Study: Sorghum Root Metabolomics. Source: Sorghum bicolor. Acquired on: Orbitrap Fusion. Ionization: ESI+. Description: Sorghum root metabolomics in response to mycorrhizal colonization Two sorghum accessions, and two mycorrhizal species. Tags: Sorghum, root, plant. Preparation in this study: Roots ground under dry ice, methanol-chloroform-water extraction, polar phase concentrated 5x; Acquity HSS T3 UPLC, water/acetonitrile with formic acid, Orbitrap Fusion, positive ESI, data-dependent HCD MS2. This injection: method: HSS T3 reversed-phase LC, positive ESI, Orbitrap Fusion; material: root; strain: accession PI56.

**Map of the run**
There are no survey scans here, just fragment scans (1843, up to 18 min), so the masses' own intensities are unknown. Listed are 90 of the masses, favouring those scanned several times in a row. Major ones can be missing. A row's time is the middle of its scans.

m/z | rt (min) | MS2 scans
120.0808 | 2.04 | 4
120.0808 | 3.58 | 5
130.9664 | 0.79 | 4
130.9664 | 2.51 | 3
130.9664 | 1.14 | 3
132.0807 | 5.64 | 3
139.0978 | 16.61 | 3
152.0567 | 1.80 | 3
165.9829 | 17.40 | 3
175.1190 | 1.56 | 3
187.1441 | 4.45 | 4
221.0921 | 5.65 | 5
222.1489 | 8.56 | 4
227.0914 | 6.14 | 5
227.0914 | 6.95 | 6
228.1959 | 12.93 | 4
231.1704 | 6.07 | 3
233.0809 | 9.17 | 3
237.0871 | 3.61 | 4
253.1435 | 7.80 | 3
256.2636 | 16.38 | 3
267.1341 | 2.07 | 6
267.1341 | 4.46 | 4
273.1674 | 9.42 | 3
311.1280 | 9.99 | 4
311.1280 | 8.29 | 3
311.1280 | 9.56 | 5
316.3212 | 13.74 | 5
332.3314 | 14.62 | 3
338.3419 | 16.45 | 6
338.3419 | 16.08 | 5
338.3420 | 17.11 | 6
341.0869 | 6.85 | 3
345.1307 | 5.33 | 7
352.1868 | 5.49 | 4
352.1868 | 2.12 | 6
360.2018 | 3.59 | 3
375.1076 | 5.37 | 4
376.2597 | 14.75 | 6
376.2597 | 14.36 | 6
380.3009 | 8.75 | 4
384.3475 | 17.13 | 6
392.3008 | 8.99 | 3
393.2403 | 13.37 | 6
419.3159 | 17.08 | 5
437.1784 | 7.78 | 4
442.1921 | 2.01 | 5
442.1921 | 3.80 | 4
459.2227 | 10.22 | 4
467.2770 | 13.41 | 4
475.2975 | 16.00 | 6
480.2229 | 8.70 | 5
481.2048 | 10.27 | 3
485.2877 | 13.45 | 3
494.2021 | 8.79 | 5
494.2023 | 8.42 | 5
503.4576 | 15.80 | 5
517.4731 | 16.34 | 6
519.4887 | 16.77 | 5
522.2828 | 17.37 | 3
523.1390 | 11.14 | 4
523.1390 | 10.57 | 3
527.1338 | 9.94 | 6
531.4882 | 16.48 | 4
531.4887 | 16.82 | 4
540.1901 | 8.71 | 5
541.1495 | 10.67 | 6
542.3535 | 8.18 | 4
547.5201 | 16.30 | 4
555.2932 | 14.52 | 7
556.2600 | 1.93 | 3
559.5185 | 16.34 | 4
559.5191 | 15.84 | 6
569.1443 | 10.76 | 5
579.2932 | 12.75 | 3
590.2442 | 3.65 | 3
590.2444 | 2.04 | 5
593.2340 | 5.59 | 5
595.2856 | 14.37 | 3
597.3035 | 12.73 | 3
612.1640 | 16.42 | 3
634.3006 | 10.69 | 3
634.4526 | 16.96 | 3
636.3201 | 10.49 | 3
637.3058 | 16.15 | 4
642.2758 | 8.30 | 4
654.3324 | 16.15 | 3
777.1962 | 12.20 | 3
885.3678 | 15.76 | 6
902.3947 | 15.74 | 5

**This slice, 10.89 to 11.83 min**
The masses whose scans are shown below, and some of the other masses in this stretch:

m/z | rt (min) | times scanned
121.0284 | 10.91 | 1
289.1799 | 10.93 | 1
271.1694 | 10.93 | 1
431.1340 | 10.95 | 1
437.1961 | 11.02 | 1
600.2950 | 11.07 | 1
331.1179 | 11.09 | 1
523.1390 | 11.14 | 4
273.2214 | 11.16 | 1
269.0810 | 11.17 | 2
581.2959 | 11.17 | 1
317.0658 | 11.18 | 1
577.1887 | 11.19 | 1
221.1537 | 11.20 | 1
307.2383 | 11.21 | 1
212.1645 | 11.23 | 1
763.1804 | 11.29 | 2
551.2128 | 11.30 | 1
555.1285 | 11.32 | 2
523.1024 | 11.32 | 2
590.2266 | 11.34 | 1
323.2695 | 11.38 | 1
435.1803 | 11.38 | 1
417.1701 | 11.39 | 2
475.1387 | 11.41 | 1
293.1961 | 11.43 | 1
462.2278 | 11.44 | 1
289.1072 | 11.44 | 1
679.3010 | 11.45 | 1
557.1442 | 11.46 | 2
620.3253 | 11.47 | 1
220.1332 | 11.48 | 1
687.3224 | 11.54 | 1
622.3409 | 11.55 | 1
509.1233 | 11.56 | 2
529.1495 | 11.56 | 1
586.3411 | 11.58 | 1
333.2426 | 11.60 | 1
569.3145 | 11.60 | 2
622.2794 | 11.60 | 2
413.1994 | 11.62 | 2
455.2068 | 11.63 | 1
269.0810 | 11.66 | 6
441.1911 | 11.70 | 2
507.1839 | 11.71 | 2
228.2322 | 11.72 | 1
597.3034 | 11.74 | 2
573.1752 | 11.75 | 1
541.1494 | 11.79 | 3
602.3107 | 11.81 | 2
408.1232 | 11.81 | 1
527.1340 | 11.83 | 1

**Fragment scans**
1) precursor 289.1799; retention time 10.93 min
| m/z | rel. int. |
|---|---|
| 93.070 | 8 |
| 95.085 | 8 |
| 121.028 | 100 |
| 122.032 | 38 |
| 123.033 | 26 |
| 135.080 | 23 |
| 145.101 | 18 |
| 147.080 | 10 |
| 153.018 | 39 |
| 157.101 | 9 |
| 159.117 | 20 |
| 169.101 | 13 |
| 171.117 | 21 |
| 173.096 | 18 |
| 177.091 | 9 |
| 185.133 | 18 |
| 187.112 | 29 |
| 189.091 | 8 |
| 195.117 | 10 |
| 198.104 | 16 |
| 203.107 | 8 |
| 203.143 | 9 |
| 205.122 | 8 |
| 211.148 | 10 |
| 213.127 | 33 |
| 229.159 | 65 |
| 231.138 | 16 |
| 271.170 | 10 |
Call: Ion formula C18H25O3+; adduct and structure open. Confidence 0.99.
Annotated peaks: 93.070: C7H9+; 95.085: C7H11+; 121.028: C7H5O2+; 135.080: C9H11O+; 145.101: C11H13+; 147.080: C10H11O+; 157.101: C12H13+; 159.117: C12H15+; 169.101: C13H13+; 171.117: C13H15+; 173.096: C12H13O+; 177.091: C11H13O2+; 185.133: C14H17+; 187.112: C13H15O+; 189.091: C12H13O2+; 195.117: C15H15+; 198.104: C14H14O+•; 203.107: C13H15O2+ (C5H10O lost); 203.143: C14H19O+ (C4H6O2 lost); 205.122: C13H17O2+ (C5H8O lost); 211.148: C16H19+ (C2H6O3 lost); 213.127: C15H17O+ (C3H8O2 lost); 229.159: C16H21O+ (C2H4O2 lost); 231.138: C15H19O2+ (C3H6O lost)

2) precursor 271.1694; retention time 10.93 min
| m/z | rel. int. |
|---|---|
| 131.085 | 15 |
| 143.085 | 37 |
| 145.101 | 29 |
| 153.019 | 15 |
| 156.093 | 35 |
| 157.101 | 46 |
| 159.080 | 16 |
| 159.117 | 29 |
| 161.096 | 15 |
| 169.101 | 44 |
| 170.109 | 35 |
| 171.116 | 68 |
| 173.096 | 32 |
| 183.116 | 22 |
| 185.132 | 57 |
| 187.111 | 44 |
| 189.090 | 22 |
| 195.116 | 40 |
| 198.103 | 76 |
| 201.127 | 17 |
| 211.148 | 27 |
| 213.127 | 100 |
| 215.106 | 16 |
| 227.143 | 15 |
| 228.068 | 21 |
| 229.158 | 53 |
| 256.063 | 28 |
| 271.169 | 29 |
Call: Ion formula C18H23O2+; adduct and structure open. Confidence 0.99.
Annotated peaks: 131.085: C10H11+; 143.085: C11H11+; 145.101: C11H13+; 156.093: C12H12+•; 157.101: C12H13+; 159.080: C11H11O+; 159.117: C12H15+; 161.096: C11H13O+; 169.101: C13H13+; 170.109: C13H14+•; 171.116: C13H15+; 173.096: C12H13O+ (C6H10O lost); 183.116: C14H15+ (C4H8O2 lost); 185.132: C14H17+ (C4H6O2 lost); 187.111: C13H15O+ (C5H8O lost); 189.090: C12H13O2+ (C6H10 lost); 195.116: C15H15+ (C3H8O2 lost); 198.103: C14H14O+•; 201.127: C14H17O+ (C4H6O lost); 211.148: C16H19+ (C2H4O2 lost); 213.127: C15H17O+ (C3H6O lost); 215.106: C14H15O2+ (C4H8 lost); 229.158: C16H21O+ (C2H2O lost); 271.169: C18H23O2+ (precursor)

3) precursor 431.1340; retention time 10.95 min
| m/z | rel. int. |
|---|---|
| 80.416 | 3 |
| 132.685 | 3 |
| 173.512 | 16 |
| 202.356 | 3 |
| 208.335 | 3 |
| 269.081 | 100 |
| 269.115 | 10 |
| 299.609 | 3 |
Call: Ion formula C22H23O9+; adduct and structure open. A better scan would help confirm this.

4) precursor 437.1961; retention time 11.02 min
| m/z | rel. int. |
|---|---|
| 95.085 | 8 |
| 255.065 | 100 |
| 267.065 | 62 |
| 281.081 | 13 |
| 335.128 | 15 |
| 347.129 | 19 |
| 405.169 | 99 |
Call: Ion formula probably C26H29O6+. Confidence 0.59.
Annotated peaks: 95.085: C7H11+; 255.065: C15H11O4+; 267.065: C16H11O4+; 281.081: C17H13O4+; 405.169: C25H25O5+ (CH4O lost)

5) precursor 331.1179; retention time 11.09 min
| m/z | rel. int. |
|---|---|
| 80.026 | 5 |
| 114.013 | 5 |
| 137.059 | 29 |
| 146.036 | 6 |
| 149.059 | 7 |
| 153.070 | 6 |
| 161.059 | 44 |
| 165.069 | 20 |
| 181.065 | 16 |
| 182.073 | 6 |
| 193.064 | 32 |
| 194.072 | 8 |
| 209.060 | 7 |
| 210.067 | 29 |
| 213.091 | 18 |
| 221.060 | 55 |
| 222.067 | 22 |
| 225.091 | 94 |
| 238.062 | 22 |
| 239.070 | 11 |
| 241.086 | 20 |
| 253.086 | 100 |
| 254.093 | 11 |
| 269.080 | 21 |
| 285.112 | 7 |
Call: Ion C18H19O6+, likely [M+H]+ of C18H18O6; structure open. Confidence 0.95.
Chance of each structure for C18H18O6 [M+H]+: Ficusal, COc1cc(C2Oc3c(OC)cc(C=O)cc3C2CO)ccc1O: 34%; COc1cc(O)cc(C2Oc3c(OC)cc(C=O)cc3C2CO)c1: 5%; 3,4-bis(4-hydroxy-3-methoxyphenyl)oxolan-2-one, COc1cc(C2COC(=O)C2c2ccc(O)c(OC)c2)ccc1O: 5%; not listed: 56%
Annotated peaks: 137.059: C8H9O2+; 149.059: C9H9O2+; 153.070: C12H9+; 161.059: C10H9O2+; 165.069: C13H9+; 181.065: C13H9O+; 193.064: C14H9O+; 209.060: C14H9O2+; 210.067: C14H10O2+•; 213.091: C14H13O2+; 221.060: C15H9O2+; 222.067: C15H10O2+•; 225.091: C15H13O2+; 238.062: C15H10O3+•; 239.070: C15H11O3+ (C3H8O3 lost); 241.086: C15H13O3+ (C3H6O3 lost); 253.086: C16H13O3+ (C2H6O3 lost); 254.093: C16H14O3+•; 269.080: C16H13O4+ (C2H6O2 lost); 285.112: C17H17O4+ (CH2O2 lost)

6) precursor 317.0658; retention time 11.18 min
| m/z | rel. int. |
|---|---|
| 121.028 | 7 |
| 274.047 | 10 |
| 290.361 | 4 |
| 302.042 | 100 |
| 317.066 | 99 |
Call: Ion formula C16H13O7+; adduct and structure open. Confidence 1.00.
Annotated peaks: 121.028: C7H5O2+; 302.042: C15H10O7+•; 317.066: C16H13O7+ (precursor)

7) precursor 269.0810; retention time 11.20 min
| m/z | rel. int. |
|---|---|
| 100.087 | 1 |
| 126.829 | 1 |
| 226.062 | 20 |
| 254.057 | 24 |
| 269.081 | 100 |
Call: Ion C16H13O4+, likely [M+H]+ of C16H12O4; structure open. Confidence 0.91. Class: Flavonoids.
Chance of each structure for C16H12O4 [M+H]+: Tectochrysin, COc1cc(O)c2c(=O)cc(-c3ccccc3)oc2c1: 11%; Trigraecum, COc1cc2c(=O)cc(-c3ccccc3)oc2cc1O: 4%; not listed: 85%
Annotated peaks: 226.062: C14H10O3+•; 254.057: C15H10O4+•; 269.081: C16H13O4+ (precursor)

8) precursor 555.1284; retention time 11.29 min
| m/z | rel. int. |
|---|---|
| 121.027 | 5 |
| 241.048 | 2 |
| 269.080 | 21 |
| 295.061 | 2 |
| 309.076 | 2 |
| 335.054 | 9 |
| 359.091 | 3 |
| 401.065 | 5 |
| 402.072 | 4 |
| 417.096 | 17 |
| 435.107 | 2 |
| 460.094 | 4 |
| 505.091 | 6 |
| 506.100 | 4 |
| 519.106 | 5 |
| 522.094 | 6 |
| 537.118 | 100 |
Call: Ion C31H23O10+, likely [M+H]+ of C31H22O10; structure open. Confidence 0.96.
Annotated peaks: 121.027: C7H5O2+; 269.080: C16H13O4+; 335.054: C19H11O6+; 401.065: C23H13O7+; 417.096: C24H17O7+; 505.091: C30H17O8+; 519.106: C31H19O8+ (2 H2O lost); 537.118: C31H21O9+ (H2O lost)

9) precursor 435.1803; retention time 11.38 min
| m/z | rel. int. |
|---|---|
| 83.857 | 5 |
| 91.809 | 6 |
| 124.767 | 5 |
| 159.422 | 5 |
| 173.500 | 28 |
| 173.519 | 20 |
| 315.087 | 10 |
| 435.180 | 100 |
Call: Ion formula probably C21H32NaO6S+. Another ion of the same compound would help confirm this.

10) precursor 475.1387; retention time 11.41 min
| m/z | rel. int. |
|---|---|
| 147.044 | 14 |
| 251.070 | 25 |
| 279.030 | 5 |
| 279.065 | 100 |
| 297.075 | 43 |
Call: Ion formula probably C27H23O8+. Confidence 0.68.
Annotated peaks: 147.044: C9H7O2+; 251.070: C16H11O3+; 279.065: C17H11O4+; 297.075: C17H13O5+

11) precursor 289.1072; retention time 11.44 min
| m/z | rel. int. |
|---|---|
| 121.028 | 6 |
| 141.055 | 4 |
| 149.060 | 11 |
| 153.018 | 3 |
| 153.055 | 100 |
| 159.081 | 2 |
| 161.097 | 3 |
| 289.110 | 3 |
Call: Ion C16H17O5+, likely [M+H]+ of C16H16O5; structure open. Confidence 0.86.
Annotated peaks: 121.028: C7H5O2+; 149.060: C9H9O2+; 153.055: C8H9O3+

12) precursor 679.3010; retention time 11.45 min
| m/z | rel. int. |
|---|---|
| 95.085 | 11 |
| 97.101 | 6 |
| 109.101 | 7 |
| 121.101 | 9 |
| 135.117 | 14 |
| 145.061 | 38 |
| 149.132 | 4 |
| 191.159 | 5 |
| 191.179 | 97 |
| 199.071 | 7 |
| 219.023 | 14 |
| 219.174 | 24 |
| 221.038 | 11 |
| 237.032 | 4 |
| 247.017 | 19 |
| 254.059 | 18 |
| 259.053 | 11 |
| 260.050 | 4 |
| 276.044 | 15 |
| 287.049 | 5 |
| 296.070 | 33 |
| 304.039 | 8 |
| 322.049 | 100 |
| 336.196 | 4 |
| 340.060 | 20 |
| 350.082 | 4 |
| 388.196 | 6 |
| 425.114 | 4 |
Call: By mass alone: 145.061 C5H9N2O3+, 121.101 C9H13+, 109.101 C8H13+, 97.101 C7H13+, 95.085 C7H11+.

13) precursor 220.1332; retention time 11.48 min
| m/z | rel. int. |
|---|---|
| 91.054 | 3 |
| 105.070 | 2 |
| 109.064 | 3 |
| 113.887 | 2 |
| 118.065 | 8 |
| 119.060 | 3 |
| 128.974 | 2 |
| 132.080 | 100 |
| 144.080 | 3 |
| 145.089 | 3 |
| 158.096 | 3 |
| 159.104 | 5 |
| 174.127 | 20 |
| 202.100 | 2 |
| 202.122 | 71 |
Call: Ion C13H18NO2+, likely [M+H]+ of C13H17NO2; structure open. Confidence 0.99.
Annotated peaks: 118.065: C8H8N+; 132.080: C9H10N+ (C4H8O2 lost); 174.127: C12H16N+ (CH2O2 lost); 202.122: C13H16NO+ (H2O lost)

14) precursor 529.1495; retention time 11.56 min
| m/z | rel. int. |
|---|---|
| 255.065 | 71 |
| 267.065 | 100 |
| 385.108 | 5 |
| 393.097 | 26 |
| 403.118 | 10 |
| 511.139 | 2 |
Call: Ion C30H25O9+, likely [M+H]+ of C30H24O9; structure open.

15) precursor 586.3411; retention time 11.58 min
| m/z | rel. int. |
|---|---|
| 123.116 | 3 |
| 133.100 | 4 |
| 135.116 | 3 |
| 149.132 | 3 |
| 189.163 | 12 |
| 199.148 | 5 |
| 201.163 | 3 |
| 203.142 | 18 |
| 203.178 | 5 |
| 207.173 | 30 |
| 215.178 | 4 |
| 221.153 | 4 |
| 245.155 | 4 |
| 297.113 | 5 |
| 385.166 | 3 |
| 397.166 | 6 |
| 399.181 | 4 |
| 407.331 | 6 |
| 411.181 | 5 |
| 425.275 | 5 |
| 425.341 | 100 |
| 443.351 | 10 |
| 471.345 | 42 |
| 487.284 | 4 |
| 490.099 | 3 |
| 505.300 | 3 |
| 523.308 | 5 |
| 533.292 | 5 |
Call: Ion C30H52NO8S+, likely [M+NH4]+ of C30H48O8S; structure open. Confidence 0.98. Class: Prenol lipids.
Annotated peaks: 189.163: C14H21+; 203.142: C14H19O+; 203.178: C15H23+; 207.173: C14H23O+; 221.153: C14H21O2+; 397.166: C20H29O6S+; 399.181: C20H31O6S+; 407.331: C29H43O+; 411.181: C21H31O6S+; 425.341: C29H45O2+; 443.351: C29H47O3+; 523.308: C29H47O6S+ (CH5NO2 lost); 533.292: C30H45O6S+ (2 H2O + NH3 lost)

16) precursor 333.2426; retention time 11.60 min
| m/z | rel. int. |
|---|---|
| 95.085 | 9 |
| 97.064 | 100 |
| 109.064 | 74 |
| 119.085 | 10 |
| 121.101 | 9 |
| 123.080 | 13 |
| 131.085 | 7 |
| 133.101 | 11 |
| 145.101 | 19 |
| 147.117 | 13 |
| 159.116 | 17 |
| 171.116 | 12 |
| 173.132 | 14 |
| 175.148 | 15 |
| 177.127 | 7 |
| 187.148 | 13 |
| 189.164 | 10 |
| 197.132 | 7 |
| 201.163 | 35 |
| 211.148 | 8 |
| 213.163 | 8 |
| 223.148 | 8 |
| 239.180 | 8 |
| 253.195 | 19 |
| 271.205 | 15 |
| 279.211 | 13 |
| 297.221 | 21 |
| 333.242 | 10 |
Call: Level 3: related to the [M+H]+ ion of 17alpha-hydroxyprogesterone, CC(=O)C1(O)CCC2C3CC=C4CC(=O)CCC4(C)C3CCC21C, with +H2 (+2.0157 Da). 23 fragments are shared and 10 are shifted. Likely C21H32O3, observed as [M+H]+. Likely change: two more hydrogens (a reduced form). The formula is firmer than the structure.
Annotated peaks: 95.085: C7H11+; 97.064: C6H9O+; 109.064: C7H9O+; 119.085: C9H11+; 121.101: C9H13+; 123.080: C8H11O+; 133.101: C10H13+; 145.101: C11H13+; 147.117: C11H15+; 159.116: C12H15+; 171.116: C13H15+; 173.132: C13H17+; 175.148: C13H19+; 177.127: C12H17O+; 187.148: C14H19+; 189.164: C14H21+; 201.163: C15H21+; 213.163: C16H21+; 239.180: C18H23+; 253.195: C19H25+; 271.205: C19H27O+ (C2H6O2 lost); 297.221: C21H29O+ (2 H2O lost); 333.242: C21H33O3+ (precursor)

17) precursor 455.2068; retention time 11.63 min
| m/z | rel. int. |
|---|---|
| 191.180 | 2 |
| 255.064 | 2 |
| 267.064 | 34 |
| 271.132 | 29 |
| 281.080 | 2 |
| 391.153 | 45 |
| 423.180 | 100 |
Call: Level 4: C26H31O7+.
Annotated peaks: 267.064: C16H11O4+; 271.132: C17H19O3+; 391.153: C24H23O5+; 423.180: C25H27O6+ (CH4O lost)

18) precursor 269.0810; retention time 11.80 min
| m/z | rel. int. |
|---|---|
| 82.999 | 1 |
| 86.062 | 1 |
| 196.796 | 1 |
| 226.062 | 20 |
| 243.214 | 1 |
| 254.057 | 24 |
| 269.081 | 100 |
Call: Ion formula C16H13O4+; adduct and structure open. Confidence 0.98.
Annotated peaks: 226.062: C14H10O3+•; 254.057: C15H10O4+•; 269.081: C16H13O4+ (precursor)

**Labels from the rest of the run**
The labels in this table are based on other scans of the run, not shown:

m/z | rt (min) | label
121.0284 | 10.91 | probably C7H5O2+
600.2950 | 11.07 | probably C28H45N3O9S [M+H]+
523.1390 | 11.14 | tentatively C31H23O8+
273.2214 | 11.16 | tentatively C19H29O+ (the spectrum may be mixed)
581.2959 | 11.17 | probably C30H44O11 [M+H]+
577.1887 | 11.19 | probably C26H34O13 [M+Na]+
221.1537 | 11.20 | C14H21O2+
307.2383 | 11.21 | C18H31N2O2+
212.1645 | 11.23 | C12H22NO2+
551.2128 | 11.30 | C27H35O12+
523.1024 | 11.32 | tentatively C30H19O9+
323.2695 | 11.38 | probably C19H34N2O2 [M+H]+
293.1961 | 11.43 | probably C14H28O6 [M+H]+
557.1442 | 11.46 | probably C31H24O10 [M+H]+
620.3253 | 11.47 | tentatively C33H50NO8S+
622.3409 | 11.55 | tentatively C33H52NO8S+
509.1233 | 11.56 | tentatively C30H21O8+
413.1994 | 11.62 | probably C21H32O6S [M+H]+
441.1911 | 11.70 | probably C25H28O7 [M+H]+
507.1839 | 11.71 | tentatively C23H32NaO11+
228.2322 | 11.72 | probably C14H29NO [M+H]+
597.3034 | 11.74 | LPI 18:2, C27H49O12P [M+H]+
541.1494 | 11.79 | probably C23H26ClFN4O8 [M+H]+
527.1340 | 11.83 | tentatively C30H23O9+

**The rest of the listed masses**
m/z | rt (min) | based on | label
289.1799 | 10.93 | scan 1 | C18H25O3+
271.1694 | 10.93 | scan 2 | C18H23O2+
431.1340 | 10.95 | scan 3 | probably C22H23O9+
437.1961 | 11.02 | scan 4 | tentatively C26H29O6+
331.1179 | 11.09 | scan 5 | probably C18H18O6 [M+H]+
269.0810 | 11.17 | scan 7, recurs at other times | probably C16H12O4 [M+H]+ (perhaps background, or a peak's tail)
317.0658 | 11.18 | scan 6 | C16H13O7+
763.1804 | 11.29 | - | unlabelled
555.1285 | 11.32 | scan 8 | probably C31H22O10 [M+H]+
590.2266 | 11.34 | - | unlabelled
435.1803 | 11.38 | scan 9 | tentatively C21H32NaO6S+
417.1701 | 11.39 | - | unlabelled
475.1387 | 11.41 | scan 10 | tentatively C27H23O8+
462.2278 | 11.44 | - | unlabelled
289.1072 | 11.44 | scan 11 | probably C16H16O5 [M+H]+
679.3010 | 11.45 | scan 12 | unlabelled
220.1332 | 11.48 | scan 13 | probably C13H17NO2 [M+H]+
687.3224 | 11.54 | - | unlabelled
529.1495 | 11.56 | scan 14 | probably C30H24O9 [M+H]+
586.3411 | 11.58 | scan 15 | probably C30H48O8S [M+NH4]+
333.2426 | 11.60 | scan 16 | probably C21H32O3 [M+H]+
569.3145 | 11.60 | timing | probably [M+H]+ of the molecule that gives 586.3411 (C30H48O8S)
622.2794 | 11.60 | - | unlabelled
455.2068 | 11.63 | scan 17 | C26H31O7+
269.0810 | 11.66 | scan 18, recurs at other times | C16H13O4+ (perhaps background, or a peak's tail)
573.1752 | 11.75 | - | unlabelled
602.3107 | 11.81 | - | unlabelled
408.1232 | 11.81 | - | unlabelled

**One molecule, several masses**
- At 11.58 min, 2 masses probably come from one molecule, C30H48O8S: 586.3411 [M+NH4]+ and 569.3145 [M+H]+.